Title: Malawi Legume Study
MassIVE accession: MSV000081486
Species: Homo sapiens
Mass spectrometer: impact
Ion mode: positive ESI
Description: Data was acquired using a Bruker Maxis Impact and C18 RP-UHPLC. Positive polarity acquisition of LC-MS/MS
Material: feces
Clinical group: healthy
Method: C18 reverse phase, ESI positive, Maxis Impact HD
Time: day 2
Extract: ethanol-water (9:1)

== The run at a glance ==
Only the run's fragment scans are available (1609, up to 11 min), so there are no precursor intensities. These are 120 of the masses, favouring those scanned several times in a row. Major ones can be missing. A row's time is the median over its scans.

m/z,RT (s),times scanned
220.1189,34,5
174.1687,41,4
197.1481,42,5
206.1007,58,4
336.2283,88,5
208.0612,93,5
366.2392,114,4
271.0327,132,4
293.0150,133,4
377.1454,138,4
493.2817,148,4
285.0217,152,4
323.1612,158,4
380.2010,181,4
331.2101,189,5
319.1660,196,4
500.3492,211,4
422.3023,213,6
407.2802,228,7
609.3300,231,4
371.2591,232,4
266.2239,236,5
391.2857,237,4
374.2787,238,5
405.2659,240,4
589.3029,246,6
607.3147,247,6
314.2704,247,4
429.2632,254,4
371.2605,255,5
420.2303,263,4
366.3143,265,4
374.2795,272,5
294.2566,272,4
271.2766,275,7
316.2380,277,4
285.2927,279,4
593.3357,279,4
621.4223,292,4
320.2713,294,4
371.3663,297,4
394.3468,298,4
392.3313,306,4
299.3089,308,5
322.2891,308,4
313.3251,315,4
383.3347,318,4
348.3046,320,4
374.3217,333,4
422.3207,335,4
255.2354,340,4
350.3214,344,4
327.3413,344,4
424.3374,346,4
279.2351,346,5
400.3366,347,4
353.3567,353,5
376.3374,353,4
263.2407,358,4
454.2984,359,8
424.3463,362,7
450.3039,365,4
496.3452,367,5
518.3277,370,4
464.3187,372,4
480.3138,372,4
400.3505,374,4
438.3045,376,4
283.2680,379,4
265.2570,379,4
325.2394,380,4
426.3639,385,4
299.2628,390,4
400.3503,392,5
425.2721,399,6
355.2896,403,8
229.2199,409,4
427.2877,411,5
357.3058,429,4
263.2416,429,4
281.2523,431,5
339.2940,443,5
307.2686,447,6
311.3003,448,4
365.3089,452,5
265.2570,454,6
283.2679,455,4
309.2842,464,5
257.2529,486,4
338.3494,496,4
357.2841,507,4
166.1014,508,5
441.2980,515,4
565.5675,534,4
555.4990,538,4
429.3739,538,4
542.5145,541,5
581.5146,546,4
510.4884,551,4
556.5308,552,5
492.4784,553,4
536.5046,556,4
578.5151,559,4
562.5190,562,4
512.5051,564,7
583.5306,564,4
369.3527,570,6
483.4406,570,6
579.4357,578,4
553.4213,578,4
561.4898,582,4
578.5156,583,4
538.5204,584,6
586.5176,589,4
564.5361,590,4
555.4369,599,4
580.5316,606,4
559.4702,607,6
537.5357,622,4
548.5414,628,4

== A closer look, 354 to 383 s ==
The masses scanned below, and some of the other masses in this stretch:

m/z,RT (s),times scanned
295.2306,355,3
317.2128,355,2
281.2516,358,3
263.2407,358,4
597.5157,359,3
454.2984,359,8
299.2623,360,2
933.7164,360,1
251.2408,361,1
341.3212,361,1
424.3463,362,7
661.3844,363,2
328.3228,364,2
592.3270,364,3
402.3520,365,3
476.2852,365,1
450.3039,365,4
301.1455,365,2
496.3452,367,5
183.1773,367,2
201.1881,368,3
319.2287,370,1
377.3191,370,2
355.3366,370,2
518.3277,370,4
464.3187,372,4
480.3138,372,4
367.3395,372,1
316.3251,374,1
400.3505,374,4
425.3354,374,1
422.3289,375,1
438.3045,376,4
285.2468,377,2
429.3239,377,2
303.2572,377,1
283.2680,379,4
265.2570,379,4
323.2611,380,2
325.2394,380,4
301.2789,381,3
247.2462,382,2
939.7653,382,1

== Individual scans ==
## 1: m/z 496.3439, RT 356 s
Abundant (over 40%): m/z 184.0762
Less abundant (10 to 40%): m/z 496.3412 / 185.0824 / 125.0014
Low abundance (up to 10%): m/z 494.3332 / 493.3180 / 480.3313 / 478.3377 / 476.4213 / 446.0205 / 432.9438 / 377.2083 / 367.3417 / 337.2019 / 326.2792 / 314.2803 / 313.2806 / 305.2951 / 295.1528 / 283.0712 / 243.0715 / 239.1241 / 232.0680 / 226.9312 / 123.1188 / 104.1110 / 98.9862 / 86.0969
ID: Composition C24H51NO7P+; not identified further. (p = 0.99) Likely class: Glycerophospholipids.

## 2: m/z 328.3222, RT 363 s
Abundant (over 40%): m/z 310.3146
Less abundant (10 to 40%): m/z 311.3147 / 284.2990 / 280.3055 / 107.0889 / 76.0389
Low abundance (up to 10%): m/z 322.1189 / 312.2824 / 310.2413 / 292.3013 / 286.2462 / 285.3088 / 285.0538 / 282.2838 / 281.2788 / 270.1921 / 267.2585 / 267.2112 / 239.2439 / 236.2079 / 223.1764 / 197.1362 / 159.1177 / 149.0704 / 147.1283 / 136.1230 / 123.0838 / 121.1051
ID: Tentative composition C20H42NO2+.

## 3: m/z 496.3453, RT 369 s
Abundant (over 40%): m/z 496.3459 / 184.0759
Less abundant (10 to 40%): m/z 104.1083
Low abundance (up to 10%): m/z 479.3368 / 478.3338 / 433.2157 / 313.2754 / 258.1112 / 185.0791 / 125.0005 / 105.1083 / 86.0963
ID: Fragments with one fitting formula: 104.1083 C5H14NO+, 86.0963 C5H12N+.

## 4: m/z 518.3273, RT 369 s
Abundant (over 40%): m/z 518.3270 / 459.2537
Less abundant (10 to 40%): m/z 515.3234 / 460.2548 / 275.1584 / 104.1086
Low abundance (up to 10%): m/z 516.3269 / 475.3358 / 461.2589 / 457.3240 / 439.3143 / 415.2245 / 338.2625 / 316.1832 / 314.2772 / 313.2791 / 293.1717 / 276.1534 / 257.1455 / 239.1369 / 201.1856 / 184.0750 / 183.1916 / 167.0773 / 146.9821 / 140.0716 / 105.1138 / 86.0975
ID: Tentatively the lipid LPC 16:0 (C24H50NO7P, [M+Na]+).

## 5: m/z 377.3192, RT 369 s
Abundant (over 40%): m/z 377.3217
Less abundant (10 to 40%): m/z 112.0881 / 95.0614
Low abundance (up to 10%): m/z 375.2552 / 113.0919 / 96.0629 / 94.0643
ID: Ranked ion formulas (unconfirmed): C23H41N2O2+ 0.22. Fragments with one fitting formula: 95.0614 C5H7N2+.

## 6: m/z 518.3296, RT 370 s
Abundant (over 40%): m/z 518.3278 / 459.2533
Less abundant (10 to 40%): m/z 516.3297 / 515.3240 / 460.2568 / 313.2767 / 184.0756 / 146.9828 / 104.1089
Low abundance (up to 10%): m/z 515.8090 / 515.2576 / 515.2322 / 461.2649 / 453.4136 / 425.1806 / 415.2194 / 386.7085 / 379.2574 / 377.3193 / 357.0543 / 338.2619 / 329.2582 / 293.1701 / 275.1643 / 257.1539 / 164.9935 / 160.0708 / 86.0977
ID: Tentatively the lipid LPC 18:3 (C26H48NO7P, [M+H]+). This scan alone may not settle the call. (p = 0.56)

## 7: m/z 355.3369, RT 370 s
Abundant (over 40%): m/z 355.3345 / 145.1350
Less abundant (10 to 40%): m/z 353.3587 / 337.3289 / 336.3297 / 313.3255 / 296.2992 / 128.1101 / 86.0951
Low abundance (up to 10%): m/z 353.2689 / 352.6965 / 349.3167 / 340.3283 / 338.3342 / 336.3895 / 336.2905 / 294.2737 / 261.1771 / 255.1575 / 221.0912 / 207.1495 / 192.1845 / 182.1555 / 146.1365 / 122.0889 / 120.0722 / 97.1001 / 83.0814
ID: Neutral losses: C2H2O to 313.3255. Fragments with one fitting formula: 145.1350 C7H17N2O+, 97.1001 C7H13+, 86.0951 C5H12N+.

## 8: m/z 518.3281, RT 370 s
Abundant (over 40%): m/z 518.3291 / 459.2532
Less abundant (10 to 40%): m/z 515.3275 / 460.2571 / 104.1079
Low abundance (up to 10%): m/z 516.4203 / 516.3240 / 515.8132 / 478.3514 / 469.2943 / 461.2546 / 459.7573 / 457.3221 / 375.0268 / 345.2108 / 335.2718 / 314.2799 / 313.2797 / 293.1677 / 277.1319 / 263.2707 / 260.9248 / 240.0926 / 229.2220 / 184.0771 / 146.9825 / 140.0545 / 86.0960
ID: Neutral losses: C3H9N to 459.2532. Fragments with one fitting formula: 104.1079 C5H14NO+, 86.0960 C5H12N+.

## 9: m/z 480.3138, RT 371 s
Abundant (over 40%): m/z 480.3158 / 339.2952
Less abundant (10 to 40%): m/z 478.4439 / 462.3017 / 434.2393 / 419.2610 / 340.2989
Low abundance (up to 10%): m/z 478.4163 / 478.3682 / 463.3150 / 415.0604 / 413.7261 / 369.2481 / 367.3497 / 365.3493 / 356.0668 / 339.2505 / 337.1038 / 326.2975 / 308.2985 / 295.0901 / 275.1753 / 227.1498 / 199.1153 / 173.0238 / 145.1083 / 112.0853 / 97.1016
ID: Ranked ion formulas (unconfirmed): C27H46NO4S+ 0.45. Neutral losses: H2O to 462.3017, C2H8NO4P to 339.2952.

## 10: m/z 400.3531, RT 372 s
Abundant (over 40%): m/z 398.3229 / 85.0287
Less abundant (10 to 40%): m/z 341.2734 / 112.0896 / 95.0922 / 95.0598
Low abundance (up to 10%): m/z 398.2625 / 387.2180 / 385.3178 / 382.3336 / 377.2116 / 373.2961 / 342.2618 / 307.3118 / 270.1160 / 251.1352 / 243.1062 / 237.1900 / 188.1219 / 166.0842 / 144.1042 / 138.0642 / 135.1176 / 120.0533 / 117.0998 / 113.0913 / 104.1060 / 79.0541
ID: Fragments with one fitting formula: 104.1060 C5H14NO+, 85.0287 C4H5O2+.

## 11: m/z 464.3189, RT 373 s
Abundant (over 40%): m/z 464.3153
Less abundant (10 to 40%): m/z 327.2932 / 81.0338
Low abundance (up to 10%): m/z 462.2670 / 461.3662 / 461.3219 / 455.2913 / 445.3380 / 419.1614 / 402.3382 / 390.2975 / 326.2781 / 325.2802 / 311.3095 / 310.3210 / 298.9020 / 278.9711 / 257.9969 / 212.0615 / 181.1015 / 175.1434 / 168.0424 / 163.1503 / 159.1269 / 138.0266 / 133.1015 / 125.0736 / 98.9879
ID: Tentative composition C23H47NO6P+. This scan alone may not settle the call.

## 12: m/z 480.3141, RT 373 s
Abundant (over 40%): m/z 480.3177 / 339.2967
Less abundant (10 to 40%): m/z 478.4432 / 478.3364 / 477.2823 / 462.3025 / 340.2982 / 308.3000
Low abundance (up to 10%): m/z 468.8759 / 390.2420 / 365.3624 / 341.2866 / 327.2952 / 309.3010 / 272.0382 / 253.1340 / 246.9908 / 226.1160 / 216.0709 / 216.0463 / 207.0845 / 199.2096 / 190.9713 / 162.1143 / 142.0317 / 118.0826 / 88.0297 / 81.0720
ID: Composition C23H47NO7P+; not identified further. This scan alone may not settle the call.

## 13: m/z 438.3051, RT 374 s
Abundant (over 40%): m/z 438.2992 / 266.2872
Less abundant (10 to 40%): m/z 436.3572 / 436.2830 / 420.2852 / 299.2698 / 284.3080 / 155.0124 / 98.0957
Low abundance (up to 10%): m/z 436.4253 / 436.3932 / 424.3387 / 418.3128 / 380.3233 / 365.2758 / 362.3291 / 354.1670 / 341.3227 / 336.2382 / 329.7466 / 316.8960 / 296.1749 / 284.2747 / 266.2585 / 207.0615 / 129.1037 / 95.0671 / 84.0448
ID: Fragments with one fitting formula: 129.1037 C6H13N2O+, 98.0957 C6H12N+, 84.0448 C4H6NO+.

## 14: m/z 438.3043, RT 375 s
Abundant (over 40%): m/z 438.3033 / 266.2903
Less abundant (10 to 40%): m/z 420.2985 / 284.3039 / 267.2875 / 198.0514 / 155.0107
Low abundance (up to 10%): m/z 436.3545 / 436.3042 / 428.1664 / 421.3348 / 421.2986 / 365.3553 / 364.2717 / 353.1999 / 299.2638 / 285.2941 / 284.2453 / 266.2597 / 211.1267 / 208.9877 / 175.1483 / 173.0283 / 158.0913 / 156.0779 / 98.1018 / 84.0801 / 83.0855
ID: Fragments with one fitting formula: 84.0801 C5H10N+, 83.0855 C6H11+.

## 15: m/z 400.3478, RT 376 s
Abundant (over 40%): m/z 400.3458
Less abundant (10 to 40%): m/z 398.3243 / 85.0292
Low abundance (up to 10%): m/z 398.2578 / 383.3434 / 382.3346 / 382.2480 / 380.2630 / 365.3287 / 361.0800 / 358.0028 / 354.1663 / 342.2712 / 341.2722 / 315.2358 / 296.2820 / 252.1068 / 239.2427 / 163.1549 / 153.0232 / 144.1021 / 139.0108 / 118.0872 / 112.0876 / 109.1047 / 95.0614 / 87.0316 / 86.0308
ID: Neutral losses: H2O to 382.3346, C3H9N to 341.2722. Fragments with one fitting formula: 118.0872 C5H12NO2+, 95.0614 C5H7N2+, 85.0292 C4H5O2+.

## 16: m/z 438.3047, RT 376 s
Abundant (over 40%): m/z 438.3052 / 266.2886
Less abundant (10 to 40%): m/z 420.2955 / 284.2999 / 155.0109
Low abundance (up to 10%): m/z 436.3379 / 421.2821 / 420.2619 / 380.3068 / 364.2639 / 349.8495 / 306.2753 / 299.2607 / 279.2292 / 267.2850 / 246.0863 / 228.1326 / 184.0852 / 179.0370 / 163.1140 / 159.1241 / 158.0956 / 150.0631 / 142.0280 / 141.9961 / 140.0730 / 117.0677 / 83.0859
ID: Neutral losses: H2O to 420.2955. Fragments with one fitting formula: 83.0859 C6H11+.

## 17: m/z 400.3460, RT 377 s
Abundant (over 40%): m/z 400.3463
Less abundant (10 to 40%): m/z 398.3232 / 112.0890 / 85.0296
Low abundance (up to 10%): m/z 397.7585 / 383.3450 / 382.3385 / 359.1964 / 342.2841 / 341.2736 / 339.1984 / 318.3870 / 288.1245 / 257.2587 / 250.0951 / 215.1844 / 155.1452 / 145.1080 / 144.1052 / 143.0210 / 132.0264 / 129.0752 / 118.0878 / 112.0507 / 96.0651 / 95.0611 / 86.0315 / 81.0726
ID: Composition C23H46NO4+; not identified further. This scan alone may not settle the call. (p = 0.92)

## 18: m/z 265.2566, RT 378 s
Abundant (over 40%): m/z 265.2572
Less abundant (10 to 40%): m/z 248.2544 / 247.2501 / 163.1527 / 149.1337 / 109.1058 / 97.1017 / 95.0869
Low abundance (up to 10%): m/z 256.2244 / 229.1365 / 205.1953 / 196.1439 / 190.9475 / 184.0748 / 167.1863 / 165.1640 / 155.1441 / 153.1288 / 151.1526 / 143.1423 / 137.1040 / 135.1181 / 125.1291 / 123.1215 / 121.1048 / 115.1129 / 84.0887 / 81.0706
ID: No annotation.

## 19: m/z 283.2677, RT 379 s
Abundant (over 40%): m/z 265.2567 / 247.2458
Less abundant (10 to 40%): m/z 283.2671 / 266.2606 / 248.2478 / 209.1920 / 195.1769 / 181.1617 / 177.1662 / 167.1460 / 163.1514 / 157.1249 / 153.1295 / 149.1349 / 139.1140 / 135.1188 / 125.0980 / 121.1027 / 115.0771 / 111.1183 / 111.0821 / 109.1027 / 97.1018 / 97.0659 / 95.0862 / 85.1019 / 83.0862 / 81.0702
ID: Neutral losses: H2O to 265.2567, 2 H2O to 247.2458. Fragments with one fitting formula: 83.0862 C6H11+, 81.0702 C6H9+.

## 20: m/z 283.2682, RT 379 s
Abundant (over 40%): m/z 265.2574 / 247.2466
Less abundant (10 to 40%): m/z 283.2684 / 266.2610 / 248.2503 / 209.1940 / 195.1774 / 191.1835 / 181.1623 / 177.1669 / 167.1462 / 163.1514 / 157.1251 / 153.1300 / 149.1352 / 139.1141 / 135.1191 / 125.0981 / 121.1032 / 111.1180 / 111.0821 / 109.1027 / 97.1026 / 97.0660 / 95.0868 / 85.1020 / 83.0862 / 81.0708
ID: Neutral losses: H2O to 265.2574, 2 H2O to 247.2466. Fragments with one fitting formula: 83.0862 C6H11+, 81.0708 C6H9+.

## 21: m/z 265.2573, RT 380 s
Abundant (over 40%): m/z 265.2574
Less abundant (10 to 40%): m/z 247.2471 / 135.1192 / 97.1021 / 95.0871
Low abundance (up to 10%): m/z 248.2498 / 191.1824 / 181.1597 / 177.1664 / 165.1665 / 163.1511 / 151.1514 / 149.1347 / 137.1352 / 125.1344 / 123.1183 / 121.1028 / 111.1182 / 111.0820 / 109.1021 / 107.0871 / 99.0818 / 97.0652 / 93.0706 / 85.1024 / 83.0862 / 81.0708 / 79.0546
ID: Neutral losses: H2O to 247.2471.

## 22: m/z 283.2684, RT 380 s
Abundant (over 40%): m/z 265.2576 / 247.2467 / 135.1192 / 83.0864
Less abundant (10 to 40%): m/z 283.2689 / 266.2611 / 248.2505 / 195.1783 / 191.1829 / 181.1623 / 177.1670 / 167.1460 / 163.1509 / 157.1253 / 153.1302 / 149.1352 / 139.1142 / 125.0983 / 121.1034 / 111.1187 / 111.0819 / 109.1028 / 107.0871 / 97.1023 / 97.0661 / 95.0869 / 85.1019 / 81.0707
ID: Neutral losses: H2O to 265.2576, 2 H2O to 247.2467. Fragments with one fitting formula: 83.0864 C6H11+, 81.0707 C6H9+.

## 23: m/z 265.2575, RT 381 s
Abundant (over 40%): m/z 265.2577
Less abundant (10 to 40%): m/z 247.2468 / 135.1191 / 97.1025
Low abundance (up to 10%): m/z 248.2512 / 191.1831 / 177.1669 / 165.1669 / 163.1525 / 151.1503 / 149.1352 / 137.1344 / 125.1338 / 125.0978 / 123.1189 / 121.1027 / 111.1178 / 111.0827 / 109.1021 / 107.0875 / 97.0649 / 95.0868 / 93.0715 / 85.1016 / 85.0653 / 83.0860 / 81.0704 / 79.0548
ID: Neutral losses: H2O to 247.2468.

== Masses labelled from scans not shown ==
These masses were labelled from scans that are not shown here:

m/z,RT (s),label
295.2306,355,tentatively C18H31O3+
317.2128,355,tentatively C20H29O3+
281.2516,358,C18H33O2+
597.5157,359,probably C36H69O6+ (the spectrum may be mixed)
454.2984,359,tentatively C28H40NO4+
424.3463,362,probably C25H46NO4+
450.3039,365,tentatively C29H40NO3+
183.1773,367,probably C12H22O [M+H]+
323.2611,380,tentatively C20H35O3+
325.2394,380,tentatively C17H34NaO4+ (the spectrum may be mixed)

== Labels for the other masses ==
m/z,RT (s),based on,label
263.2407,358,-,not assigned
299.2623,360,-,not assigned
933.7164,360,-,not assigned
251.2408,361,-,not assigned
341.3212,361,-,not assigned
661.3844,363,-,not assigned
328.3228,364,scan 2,tentatively C20H42NO2+
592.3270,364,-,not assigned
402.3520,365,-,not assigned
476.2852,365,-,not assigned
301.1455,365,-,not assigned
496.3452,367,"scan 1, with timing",probably [M+H]+ of the molecule that gives 518.3277 (tentatively LPC 16:0)
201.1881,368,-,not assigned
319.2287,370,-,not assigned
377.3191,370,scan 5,not assigned
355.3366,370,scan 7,not assigned
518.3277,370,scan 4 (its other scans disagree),"tentatively LPC 16:0, C24H50NO7P [M+Na]+"
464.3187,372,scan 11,tentatively C23H47NO6P+
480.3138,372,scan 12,probably C23H47NO7P+
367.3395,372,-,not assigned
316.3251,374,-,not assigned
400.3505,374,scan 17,probably C23H46NO4+
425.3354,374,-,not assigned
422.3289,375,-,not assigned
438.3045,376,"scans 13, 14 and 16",not assigned
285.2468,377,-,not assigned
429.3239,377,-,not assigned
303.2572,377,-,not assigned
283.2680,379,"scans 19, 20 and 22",not assigned
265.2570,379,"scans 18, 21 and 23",not assigned
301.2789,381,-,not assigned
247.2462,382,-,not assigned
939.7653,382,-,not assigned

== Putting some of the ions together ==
- At 370 s, 2 masses probably come from one molecule, tentatively LPC 16:0 (C24H50NO7P): 518.3277 [M+Na]+ and 496.3452 [M+H]+.